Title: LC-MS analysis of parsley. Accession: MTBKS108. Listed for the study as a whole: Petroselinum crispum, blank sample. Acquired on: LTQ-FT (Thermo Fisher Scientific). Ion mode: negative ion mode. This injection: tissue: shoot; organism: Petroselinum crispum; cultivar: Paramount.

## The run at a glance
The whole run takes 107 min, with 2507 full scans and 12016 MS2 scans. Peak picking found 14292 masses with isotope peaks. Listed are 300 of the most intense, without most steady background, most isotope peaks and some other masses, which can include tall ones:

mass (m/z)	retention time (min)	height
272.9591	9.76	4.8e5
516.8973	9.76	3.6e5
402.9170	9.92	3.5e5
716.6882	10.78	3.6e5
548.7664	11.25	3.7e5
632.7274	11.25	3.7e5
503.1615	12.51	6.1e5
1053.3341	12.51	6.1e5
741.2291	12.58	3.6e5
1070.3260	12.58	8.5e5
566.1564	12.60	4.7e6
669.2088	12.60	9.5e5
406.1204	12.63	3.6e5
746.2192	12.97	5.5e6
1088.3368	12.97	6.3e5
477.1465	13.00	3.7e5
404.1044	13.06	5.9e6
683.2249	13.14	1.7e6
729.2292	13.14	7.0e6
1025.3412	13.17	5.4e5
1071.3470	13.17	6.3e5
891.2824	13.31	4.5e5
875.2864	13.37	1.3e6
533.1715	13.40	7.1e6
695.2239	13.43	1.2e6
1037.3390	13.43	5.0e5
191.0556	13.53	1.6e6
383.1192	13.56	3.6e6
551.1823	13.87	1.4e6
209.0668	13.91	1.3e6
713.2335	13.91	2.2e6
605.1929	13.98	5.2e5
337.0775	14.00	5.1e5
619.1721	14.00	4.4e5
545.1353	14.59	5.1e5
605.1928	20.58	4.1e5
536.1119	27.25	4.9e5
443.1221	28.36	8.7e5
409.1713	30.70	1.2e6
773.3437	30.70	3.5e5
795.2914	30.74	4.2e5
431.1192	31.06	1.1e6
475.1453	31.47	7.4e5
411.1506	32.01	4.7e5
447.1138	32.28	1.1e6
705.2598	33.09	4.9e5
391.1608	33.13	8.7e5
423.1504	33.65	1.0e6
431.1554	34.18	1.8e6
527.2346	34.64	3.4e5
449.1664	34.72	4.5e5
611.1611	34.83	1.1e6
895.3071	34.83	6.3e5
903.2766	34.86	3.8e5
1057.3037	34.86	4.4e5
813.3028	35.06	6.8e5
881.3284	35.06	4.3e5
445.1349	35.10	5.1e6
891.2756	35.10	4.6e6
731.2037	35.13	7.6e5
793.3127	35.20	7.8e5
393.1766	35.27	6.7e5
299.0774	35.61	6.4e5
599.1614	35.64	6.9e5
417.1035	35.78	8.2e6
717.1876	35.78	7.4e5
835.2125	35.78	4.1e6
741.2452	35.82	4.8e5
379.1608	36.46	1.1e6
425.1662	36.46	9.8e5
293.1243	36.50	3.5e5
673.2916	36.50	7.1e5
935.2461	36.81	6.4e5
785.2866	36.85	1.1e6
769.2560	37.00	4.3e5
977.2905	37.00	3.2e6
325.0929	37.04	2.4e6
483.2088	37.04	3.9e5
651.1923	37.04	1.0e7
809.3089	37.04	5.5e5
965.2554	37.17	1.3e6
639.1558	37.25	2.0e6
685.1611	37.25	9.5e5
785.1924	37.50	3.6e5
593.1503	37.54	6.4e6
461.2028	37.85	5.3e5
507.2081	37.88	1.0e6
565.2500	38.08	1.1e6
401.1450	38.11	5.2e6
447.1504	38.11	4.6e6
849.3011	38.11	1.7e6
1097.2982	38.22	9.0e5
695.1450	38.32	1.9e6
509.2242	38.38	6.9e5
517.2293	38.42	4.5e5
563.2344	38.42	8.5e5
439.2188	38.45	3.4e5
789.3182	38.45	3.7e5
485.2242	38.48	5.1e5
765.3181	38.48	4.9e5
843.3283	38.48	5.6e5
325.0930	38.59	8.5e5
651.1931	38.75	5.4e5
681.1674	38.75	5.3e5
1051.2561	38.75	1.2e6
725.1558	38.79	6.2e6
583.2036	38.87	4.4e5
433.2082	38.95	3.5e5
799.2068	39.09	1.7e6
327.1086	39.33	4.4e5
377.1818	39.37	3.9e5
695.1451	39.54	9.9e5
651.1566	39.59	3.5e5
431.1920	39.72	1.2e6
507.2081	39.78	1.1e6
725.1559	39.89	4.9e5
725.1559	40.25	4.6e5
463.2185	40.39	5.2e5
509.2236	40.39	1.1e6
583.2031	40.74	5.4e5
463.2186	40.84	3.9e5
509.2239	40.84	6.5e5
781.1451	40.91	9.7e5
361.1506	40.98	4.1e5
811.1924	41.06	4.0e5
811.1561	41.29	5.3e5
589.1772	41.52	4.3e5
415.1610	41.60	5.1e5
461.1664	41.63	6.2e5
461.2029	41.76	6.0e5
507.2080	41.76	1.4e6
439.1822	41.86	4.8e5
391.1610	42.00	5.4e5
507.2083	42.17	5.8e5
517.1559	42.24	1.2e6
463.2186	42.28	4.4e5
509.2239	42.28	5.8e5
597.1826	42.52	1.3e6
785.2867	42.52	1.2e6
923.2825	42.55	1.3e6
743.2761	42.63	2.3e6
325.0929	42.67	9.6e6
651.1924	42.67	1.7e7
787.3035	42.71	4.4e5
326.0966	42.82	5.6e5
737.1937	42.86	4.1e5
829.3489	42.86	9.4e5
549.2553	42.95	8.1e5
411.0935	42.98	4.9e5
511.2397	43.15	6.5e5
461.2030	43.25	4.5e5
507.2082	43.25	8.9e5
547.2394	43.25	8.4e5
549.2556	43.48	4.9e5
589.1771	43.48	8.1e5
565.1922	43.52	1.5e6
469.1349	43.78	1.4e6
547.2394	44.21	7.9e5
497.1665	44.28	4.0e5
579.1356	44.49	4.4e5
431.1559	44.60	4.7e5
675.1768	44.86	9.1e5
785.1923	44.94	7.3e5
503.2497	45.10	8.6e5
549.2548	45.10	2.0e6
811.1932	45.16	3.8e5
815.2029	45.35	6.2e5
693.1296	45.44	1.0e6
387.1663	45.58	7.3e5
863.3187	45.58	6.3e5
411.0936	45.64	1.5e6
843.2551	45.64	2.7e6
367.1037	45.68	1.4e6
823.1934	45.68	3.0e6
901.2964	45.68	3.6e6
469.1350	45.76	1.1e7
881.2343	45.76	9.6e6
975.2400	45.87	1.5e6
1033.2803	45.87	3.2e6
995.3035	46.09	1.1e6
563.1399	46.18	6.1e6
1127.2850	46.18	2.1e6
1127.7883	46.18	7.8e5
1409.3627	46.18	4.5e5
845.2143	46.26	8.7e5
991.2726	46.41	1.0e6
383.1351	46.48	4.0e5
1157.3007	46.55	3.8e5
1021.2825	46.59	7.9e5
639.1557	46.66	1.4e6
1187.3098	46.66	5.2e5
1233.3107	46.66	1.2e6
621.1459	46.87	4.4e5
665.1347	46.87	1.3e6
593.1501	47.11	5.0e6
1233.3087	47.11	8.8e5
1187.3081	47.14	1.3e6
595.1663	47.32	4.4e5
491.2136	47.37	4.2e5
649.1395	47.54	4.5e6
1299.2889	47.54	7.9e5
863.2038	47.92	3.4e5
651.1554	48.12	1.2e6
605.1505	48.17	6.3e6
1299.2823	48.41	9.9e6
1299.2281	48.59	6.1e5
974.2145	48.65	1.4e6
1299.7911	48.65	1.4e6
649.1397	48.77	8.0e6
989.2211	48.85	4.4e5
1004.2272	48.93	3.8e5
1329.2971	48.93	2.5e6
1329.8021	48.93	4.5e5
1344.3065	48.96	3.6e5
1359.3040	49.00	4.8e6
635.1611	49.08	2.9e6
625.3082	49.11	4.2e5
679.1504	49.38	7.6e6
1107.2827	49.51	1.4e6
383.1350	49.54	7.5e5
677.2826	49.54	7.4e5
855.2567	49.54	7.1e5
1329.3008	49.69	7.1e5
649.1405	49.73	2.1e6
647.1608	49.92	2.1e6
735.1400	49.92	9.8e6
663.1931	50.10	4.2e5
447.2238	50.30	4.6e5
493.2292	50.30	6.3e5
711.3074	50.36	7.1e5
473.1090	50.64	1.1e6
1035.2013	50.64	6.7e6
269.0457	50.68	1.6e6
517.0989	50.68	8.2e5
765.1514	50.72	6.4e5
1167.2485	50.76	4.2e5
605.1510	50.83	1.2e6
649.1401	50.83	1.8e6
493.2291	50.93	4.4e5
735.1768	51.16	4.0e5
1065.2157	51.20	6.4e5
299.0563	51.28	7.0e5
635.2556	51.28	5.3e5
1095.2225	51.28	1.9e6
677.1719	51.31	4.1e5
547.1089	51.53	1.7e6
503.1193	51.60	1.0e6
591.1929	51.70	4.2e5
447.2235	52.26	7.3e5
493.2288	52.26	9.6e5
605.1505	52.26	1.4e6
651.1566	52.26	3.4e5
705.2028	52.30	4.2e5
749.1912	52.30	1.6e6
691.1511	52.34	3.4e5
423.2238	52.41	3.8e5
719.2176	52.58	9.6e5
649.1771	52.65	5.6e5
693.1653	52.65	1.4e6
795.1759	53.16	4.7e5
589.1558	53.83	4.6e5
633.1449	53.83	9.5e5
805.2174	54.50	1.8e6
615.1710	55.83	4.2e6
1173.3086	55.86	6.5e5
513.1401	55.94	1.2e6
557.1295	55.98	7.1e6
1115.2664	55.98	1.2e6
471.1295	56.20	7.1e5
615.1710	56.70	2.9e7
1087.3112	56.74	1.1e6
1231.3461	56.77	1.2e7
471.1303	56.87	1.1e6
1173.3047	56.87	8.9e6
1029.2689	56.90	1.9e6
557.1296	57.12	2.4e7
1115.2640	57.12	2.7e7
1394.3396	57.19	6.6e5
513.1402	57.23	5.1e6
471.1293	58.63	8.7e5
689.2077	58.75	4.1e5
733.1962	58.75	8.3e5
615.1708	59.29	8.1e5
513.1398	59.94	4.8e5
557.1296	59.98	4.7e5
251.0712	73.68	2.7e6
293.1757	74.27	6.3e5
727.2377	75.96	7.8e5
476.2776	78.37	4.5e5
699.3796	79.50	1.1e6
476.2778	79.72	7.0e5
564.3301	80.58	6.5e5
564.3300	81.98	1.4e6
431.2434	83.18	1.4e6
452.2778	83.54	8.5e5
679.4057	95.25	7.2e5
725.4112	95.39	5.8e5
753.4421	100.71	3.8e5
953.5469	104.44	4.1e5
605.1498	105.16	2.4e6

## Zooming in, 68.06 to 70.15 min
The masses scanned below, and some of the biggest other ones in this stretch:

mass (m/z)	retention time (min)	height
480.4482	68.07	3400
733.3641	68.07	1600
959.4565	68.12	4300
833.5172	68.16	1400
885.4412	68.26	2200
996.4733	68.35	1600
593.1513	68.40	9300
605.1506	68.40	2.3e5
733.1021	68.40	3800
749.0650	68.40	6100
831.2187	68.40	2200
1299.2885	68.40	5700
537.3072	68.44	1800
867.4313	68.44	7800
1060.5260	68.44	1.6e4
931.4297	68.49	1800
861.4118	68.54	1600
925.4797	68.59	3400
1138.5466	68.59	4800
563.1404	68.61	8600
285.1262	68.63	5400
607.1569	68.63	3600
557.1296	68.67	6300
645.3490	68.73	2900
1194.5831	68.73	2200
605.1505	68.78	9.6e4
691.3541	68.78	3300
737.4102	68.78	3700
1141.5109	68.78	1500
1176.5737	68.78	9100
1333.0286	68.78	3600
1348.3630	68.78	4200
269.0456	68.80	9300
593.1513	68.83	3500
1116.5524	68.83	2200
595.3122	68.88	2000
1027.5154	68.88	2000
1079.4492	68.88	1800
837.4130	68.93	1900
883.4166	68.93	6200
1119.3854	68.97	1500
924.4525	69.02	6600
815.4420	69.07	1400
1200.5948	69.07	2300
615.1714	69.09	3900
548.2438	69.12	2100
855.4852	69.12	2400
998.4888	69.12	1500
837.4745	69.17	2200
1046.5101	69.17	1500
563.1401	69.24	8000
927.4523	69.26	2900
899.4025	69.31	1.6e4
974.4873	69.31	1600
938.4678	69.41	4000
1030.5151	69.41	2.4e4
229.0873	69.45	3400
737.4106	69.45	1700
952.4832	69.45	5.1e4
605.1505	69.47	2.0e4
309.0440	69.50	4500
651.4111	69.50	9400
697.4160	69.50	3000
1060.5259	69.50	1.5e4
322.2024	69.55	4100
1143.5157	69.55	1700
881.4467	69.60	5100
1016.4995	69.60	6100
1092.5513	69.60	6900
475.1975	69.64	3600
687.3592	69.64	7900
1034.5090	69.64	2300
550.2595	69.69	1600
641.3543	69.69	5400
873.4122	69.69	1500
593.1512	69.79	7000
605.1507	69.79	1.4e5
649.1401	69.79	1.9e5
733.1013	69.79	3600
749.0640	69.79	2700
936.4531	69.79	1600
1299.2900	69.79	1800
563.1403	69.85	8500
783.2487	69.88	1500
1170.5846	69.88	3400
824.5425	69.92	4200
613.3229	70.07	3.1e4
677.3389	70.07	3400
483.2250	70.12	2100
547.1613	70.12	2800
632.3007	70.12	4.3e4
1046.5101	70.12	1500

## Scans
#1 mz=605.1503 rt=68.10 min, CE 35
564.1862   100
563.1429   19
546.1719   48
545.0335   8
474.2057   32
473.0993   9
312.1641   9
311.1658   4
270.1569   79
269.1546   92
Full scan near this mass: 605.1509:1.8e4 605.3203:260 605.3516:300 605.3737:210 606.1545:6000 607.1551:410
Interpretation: Tentative composition C28H29O15-. A better scan would help confirm this. Much of the strong signal is not assigned to this ion.

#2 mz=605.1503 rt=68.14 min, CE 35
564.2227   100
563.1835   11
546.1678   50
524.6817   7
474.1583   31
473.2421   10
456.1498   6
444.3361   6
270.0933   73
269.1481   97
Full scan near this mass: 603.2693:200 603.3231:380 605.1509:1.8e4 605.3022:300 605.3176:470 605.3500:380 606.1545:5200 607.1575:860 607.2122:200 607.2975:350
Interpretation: Tentative composition C28H29O15-. A better scan would help confirm this. Much of the strong signal is not assigned to this ion.

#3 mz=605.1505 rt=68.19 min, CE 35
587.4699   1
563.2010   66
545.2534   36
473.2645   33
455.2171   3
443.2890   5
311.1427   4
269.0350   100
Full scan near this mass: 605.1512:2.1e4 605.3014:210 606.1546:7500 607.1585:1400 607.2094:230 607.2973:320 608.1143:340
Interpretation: Tentative composition C28H29O15-. A better scan would help confirm this. Much of the strong signal is not assigned to this ion.

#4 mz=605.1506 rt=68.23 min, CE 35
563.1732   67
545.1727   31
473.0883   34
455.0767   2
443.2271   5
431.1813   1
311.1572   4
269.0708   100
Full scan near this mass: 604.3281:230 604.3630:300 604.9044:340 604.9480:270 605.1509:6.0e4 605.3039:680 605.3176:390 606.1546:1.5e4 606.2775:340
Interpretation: Tentative composition C28H29O15-. A better scan would help confirm this. Much of the strong signal is not assigned to this ion.

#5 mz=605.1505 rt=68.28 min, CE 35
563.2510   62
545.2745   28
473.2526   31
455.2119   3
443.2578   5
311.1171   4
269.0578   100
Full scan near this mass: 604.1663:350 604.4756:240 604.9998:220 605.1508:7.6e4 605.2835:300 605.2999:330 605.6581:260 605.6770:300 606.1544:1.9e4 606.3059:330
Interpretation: Tentative composition C28H29O15-. A better scan would help confirm this. Much of the strong signal is not assigned to this ion.

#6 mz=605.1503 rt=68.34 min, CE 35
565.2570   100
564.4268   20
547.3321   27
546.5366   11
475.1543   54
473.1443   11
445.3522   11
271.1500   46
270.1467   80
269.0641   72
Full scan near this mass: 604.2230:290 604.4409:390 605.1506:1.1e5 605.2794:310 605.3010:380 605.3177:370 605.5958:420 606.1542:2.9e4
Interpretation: Tentative composition C28H29O15-. Much of the strong signal is not assigned to this ion.

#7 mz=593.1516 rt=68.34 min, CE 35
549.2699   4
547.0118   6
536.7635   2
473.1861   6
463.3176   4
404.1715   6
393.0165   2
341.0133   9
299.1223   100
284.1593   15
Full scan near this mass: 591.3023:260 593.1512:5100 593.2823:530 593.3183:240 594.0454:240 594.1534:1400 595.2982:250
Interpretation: Ion formula C27H29O15-; adduct and structure open. A better scan would help confirm this. Much of the strong signal is not assigned to this ion.

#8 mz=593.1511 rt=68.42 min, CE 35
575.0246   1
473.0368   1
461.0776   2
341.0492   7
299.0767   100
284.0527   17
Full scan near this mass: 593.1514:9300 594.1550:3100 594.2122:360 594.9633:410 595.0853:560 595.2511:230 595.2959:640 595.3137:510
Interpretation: Ion formula C27H29O15-; adduct and structure open. (p = 0.99).
Peak assignments: 299.0767 = C13H15O8-; 284.0527 = C12H12O8-•

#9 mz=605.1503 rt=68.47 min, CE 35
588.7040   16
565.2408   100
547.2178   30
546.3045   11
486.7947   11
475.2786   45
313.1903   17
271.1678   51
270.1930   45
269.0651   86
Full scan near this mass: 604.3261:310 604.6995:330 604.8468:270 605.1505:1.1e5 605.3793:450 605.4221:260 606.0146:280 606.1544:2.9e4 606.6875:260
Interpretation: Tentative composition C28H29O15-. A better scan would help confirm this. Much of the strong signal is not assigned to this ion.

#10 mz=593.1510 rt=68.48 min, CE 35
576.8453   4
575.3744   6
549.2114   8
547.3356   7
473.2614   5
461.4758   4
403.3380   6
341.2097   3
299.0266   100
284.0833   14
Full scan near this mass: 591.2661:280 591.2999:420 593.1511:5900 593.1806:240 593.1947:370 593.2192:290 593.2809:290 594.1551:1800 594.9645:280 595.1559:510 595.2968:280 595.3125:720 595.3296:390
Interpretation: [M-H]- of C27H30O15; a weak lead is Quercetin-3,7-O-alpha-L-dirhamnopyranoside, CC1OC(Oc2cc(O)c3c(=O)c(OC4OC(C)C(O)C(O)C4O)c(-c4ccc(O)c(O)c4)oc3c2)C(O)C(O)C1O or something close to it. (p = 0.57). Class: Flavonoids.
Peak assignments: 299.0266 = C8H11O12-; 284.0833 = C20H12O2-•

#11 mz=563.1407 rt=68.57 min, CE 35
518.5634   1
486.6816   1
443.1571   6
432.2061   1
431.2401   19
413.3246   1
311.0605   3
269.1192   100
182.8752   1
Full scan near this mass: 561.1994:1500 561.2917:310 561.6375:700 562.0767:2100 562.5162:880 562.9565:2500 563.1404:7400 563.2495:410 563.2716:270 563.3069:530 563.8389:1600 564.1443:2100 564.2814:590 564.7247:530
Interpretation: Ion formula C26H27O14-; adduct and structure open. A better scan would help confirm this. (p = 0.95).
Peak assignments: 269.1192 = C17H17O3-

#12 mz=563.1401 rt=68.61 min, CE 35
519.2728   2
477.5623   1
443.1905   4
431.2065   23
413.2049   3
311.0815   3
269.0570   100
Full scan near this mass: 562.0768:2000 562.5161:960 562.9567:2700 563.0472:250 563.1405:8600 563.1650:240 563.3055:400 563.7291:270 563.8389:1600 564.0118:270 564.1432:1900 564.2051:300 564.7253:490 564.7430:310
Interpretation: Ion formula C26H27O14-; adduct and structure open. A better scan would help confirm this. Much of the strong signal is not assigned to this ion.

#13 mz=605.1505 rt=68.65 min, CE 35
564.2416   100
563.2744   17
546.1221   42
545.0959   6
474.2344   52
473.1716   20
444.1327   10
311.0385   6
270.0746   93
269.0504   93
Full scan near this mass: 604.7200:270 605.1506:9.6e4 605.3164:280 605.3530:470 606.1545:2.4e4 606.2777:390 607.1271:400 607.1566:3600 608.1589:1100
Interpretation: Tentative composition C28H29O15-. A better scan would help confirm this. Much of the strong signal is not assigned to this ion.

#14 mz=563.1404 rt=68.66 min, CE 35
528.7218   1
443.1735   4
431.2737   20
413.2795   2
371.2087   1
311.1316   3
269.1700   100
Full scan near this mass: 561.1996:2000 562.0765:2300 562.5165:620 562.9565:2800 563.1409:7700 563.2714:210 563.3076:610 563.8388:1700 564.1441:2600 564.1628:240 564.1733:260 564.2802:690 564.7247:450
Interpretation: Ion formula C26H27O14-; adduct and structure open. A better scan would help confirm this. Much of the strong signal is not assigned to this ion.

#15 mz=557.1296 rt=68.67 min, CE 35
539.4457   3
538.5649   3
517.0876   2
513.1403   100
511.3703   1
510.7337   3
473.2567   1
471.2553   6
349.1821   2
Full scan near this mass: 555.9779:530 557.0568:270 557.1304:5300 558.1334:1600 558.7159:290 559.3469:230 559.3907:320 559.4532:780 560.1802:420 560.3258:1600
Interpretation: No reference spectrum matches. Tentative formulas, best first: C27H25O13-, score 0.79. Top candidate: [M-H]- of C27H26O13. Neutral losses: CO2 to 513.1403.

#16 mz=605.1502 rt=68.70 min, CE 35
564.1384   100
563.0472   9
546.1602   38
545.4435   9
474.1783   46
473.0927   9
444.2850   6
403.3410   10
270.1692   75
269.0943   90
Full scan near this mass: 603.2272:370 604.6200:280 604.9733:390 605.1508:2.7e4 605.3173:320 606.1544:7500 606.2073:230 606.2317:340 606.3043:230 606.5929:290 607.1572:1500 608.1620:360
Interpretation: Tentative composition C28H29O15-. A better scan would help confirm this. Much of the strong signal is not assigned to this ion.

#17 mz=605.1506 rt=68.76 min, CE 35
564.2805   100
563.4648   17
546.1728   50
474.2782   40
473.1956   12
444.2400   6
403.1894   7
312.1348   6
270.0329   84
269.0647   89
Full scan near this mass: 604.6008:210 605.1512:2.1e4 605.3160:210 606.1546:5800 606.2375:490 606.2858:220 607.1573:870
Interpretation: Tentative composition C28H29O15-. Much of the strong signal is not assigned to this ion.

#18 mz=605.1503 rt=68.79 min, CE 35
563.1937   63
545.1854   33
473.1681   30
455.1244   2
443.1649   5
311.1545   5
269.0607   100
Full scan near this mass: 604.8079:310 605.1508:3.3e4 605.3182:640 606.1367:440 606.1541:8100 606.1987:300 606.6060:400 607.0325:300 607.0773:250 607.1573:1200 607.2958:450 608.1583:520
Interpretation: Tentative composition C28H29O15-. A better scan would help confirm this. Much of the strong signal is not assigned to this ion.

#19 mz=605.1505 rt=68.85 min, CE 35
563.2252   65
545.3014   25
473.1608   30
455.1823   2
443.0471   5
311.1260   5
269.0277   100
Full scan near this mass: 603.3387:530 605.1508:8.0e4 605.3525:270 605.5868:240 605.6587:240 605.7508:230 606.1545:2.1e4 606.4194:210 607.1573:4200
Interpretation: Tentative composition C28H29O15-. A better scan would help confirm this. Much of the strong signal is not assigned to this ion.

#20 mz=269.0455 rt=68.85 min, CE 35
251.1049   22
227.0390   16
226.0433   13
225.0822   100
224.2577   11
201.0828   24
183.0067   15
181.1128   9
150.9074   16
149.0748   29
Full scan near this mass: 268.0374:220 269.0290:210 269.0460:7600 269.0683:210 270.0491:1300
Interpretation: Tentative composition C15H9O5-. Much of the strong signal is not assigned to this ion.

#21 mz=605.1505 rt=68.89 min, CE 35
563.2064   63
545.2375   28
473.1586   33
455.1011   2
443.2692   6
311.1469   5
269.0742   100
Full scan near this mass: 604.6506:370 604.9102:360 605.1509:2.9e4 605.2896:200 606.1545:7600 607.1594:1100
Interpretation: Tentative composition C28H29O15-. A better scan would help confirm this. Much of the strong signal is not assigned to this ion.

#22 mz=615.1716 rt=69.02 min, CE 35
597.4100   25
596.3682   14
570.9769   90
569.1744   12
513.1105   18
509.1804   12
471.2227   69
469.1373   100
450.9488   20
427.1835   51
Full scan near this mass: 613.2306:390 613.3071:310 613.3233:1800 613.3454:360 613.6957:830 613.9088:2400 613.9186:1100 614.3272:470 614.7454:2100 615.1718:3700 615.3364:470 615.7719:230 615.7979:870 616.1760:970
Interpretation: Tentative composition C30H31O14-. Much of the strong signal is not assigned to this ion.

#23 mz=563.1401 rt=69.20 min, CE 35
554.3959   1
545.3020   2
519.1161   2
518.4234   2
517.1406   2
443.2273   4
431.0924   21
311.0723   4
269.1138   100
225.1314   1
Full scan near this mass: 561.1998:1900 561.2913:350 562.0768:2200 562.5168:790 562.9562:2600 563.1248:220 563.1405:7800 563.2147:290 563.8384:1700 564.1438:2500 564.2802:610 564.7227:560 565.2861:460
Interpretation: Ion formula C26H27O14-; adduct and structure open. A better scan would help confirm this. Much of the strong signal is not assigned to this ion.

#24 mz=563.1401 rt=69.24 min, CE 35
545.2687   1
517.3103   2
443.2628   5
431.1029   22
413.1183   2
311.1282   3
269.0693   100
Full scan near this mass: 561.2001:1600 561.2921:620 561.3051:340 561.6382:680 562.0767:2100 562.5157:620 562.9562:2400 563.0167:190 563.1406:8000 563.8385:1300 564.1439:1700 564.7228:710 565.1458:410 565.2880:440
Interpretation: Ion formula C26H27O14-; adduct and structure open. A better scan would help confirm this.

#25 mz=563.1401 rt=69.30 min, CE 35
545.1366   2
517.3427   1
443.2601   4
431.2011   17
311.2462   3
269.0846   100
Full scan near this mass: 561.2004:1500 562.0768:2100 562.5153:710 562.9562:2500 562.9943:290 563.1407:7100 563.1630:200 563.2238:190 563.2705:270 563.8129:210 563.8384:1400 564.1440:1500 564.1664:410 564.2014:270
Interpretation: Ion formula C26H27O14-; adduct and structure open. A better scan would help confirm this.

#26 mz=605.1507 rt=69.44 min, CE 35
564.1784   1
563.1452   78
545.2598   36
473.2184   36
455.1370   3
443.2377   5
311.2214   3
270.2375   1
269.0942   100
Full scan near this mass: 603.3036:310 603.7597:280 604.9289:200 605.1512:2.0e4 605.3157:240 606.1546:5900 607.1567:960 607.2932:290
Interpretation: Tentative composition C28H29O15-. A better scan would help confirm this. Much of the strong signal is not assigned to this ion.

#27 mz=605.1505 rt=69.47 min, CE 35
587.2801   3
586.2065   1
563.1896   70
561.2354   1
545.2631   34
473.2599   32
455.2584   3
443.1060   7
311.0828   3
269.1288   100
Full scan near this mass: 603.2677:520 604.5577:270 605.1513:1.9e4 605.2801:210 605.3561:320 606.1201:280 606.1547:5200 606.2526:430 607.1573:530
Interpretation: Tentative composition C28H29O15-. A better scan would help confirm this. Much of the strong signal is not assigned to this ion.

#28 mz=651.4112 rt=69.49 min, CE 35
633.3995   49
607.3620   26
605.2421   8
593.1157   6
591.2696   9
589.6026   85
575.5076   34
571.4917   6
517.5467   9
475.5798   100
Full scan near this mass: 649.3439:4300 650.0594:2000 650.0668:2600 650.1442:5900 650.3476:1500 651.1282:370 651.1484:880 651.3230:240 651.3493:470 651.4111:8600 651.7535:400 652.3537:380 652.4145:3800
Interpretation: Tentative composition C36H59O10-. Much of the strong signal is not assigned to this ion.

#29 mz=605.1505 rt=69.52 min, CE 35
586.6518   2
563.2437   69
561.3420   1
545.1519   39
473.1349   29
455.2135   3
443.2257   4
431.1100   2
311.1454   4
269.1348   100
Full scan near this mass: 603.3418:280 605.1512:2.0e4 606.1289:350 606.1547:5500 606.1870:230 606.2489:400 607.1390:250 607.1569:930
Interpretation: Tentative composition C28H29O15-. A better scan would help confirm this.

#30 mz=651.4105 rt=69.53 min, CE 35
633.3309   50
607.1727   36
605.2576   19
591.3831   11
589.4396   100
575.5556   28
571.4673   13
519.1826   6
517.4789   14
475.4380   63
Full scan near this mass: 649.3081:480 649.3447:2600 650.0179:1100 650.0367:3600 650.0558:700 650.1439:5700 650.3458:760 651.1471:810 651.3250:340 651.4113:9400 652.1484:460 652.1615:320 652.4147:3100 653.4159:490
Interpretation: Tentative composition C36H59O10-. A better scan would help confirm this. Much of the strong signal is not assigned to this ion.

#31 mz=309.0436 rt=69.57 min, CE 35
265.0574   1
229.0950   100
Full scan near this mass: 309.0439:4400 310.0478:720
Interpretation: Ion formula C14H13O6S-; adduct and structure open. A better scan would help confirm this. Much of the strong signal is not assigned to this ion.

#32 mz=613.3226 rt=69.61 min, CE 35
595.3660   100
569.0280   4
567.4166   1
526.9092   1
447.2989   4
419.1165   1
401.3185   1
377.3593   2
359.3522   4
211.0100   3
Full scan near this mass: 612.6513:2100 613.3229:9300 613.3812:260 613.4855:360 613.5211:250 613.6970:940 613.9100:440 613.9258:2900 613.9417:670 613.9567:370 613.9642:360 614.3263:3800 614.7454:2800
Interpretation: Tentative composition C31H49O12-. A better scan would help confirm this. Much of the strong signal is not assigned to this ion.

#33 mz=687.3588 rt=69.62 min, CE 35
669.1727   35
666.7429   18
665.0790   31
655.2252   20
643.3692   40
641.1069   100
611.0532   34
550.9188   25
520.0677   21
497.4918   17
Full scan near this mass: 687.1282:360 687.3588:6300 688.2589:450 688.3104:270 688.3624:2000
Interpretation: Tentative composition C34H55O14-. Much of the strong signal is not assigned to this ion.

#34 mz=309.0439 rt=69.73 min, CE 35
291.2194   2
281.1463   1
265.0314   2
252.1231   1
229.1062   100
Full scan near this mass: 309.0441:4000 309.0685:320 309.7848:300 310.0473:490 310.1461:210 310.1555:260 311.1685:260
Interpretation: Ion formula C14H13O6S-; adduct and structure open. A better scan would help confirm this. Much of the strong signal is not assigned to this ion.

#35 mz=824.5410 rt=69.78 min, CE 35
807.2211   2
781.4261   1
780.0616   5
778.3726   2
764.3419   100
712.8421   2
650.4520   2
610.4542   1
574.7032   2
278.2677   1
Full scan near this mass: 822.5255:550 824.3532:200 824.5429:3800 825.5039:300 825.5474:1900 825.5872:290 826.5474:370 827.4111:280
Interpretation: Tentative composition C45H79NO10P-. A better scan would help confirm this. Much of the strong signal is not assigned to this ion.

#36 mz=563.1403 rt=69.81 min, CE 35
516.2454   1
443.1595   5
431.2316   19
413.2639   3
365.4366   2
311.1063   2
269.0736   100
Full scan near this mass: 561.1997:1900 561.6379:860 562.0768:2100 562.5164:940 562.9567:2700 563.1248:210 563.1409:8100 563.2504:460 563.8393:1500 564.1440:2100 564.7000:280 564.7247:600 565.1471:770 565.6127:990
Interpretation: Ion formula C26H27O14-; adduct and structure open. A better scan would help confirm this. Much of the strong signal is not assigned to this ion.

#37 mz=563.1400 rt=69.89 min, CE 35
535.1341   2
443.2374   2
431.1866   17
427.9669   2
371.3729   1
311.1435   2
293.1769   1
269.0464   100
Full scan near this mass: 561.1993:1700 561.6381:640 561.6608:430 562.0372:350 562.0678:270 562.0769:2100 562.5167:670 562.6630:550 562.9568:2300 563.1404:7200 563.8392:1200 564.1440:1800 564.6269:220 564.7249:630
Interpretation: Ion formula C26H27O14-; adduct and structure open. (p = 0.99).
Peak assignments: 269.0464 = C15H9O5-

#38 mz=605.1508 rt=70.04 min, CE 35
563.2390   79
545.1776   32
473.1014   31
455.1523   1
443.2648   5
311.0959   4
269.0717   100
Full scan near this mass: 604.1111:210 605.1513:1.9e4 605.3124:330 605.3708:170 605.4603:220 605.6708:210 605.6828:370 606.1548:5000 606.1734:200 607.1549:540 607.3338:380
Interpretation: Tentative composition C28H29O15-. A better scan would help confirm this. Much of the strong signal is not assigned to this ion.

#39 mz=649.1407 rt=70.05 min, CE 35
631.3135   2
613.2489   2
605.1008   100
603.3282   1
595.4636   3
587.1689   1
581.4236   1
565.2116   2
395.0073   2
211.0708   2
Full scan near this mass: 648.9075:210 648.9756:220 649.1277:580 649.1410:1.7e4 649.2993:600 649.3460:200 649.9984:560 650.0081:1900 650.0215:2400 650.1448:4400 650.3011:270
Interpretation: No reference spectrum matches. Tentative formulas, best first: C40H23F2N2O3S-, score 0.14.

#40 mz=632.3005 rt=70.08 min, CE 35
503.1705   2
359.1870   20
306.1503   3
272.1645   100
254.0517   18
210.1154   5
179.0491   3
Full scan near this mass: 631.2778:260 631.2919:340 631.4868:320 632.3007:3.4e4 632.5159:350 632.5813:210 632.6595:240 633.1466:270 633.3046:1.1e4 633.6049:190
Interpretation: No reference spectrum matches. No confident formula.

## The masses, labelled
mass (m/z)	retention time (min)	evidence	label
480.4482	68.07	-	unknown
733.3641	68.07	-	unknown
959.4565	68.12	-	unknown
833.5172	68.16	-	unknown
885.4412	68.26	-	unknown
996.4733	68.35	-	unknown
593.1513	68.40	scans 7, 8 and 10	tentatively Quercetin-3,7-O-alpha-L-dirhamnopyranoside or an isomer, C27H30O15 [M-H]-
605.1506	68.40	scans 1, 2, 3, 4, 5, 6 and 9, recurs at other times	tentatively C28H29O15- (the spectrum may be mixed) (perhaps background, or a peak's tail)
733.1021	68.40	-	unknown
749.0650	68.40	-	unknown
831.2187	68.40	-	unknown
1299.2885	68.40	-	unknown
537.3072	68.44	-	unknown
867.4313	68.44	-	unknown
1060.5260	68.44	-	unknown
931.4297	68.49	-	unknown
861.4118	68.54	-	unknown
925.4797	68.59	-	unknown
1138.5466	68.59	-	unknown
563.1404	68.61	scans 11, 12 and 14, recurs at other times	probably C26H27O14- (perhaps background, or a peak's tail)
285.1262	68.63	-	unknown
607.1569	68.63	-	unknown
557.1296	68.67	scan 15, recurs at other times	unknown (perhaps background, or a peak's tail)
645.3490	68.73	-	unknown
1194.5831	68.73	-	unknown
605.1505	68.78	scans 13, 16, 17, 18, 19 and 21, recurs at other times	tentatively C28H29O15- (the spectrum may be mixed) (perhaps background, or a peak's tail)
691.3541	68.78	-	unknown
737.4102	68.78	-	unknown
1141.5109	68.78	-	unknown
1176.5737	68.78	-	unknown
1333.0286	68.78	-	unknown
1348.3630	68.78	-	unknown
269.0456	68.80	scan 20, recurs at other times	tentatively C15H9O5- (the spectrum may be mixed) (perhaps background, or a peak's tail)
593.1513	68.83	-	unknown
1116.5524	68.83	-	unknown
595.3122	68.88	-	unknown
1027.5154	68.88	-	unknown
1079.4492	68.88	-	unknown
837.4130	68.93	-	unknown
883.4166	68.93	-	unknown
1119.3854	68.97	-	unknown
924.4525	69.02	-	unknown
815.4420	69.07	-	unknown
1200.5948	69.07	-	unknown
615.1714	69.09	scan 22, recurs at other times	tentatively C30H31O14- (the spectrum may be mixed) (perhaps background, or a peak's tail)
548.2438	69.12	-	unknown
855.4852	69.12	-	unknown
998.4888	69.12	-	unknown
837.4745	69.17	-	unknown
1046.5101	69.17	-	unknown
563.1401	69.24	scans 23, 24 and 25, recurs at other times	probably C26H27O14- (the spectrum may be mixed) (perhaps background, or a peak's tail)
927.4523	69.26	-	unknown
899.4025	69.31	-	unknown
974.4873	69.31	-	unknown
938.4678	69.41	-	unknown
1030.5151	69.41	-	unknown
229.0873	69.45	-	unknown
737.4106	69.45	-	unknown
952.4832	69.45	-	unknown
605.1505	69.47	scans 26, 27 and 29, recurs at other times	tentatively C28H29O15- (the spectrum may be mixed) (perhaps background, or a peak's tail)
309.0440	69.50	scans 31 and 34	probably C14H13O6S- (the spectrum may be mixed)
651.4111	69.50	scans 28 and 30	tentatively C36H59O10- (the spectrum may be mixed)
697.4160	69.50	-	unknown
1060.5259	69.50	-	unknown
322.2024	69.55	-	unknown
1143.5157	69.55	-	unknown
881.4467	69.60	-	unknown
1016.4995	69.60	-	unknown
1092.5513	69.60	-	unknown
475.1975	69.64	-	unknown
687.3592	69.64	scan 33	tentatively C34H55O14- (the spectrum may be mixed)
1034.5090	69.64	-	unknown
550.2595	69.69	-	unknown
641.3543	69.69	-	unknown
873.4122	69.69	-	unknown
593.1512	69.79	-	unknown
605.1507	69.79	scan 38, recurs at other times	tentatively C28H29O15- (the spectrum may be mixed) (perhaps background, or a peak's tail)
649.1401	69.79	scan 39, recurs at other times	unknown (perhaps background, or a peak's tail)
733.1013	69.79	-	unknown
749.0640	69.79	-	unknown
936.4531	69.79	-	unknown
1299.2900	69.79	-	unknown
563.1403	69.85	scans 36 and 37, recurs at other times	probably C26H27O14- (the spectrum may be mixed) (perhaps background, or a peak's tail)
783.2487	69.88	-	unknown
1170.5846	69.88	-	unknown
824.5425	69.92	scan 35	tentatively C45H79NO10P- (the spectrum may be mixed)
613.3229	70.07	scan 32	tentatively C31H49O12- (the spectrum may be mixed)
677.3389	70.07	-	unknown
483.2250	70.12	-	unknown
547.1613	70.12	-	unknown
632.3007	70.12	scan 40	unknown
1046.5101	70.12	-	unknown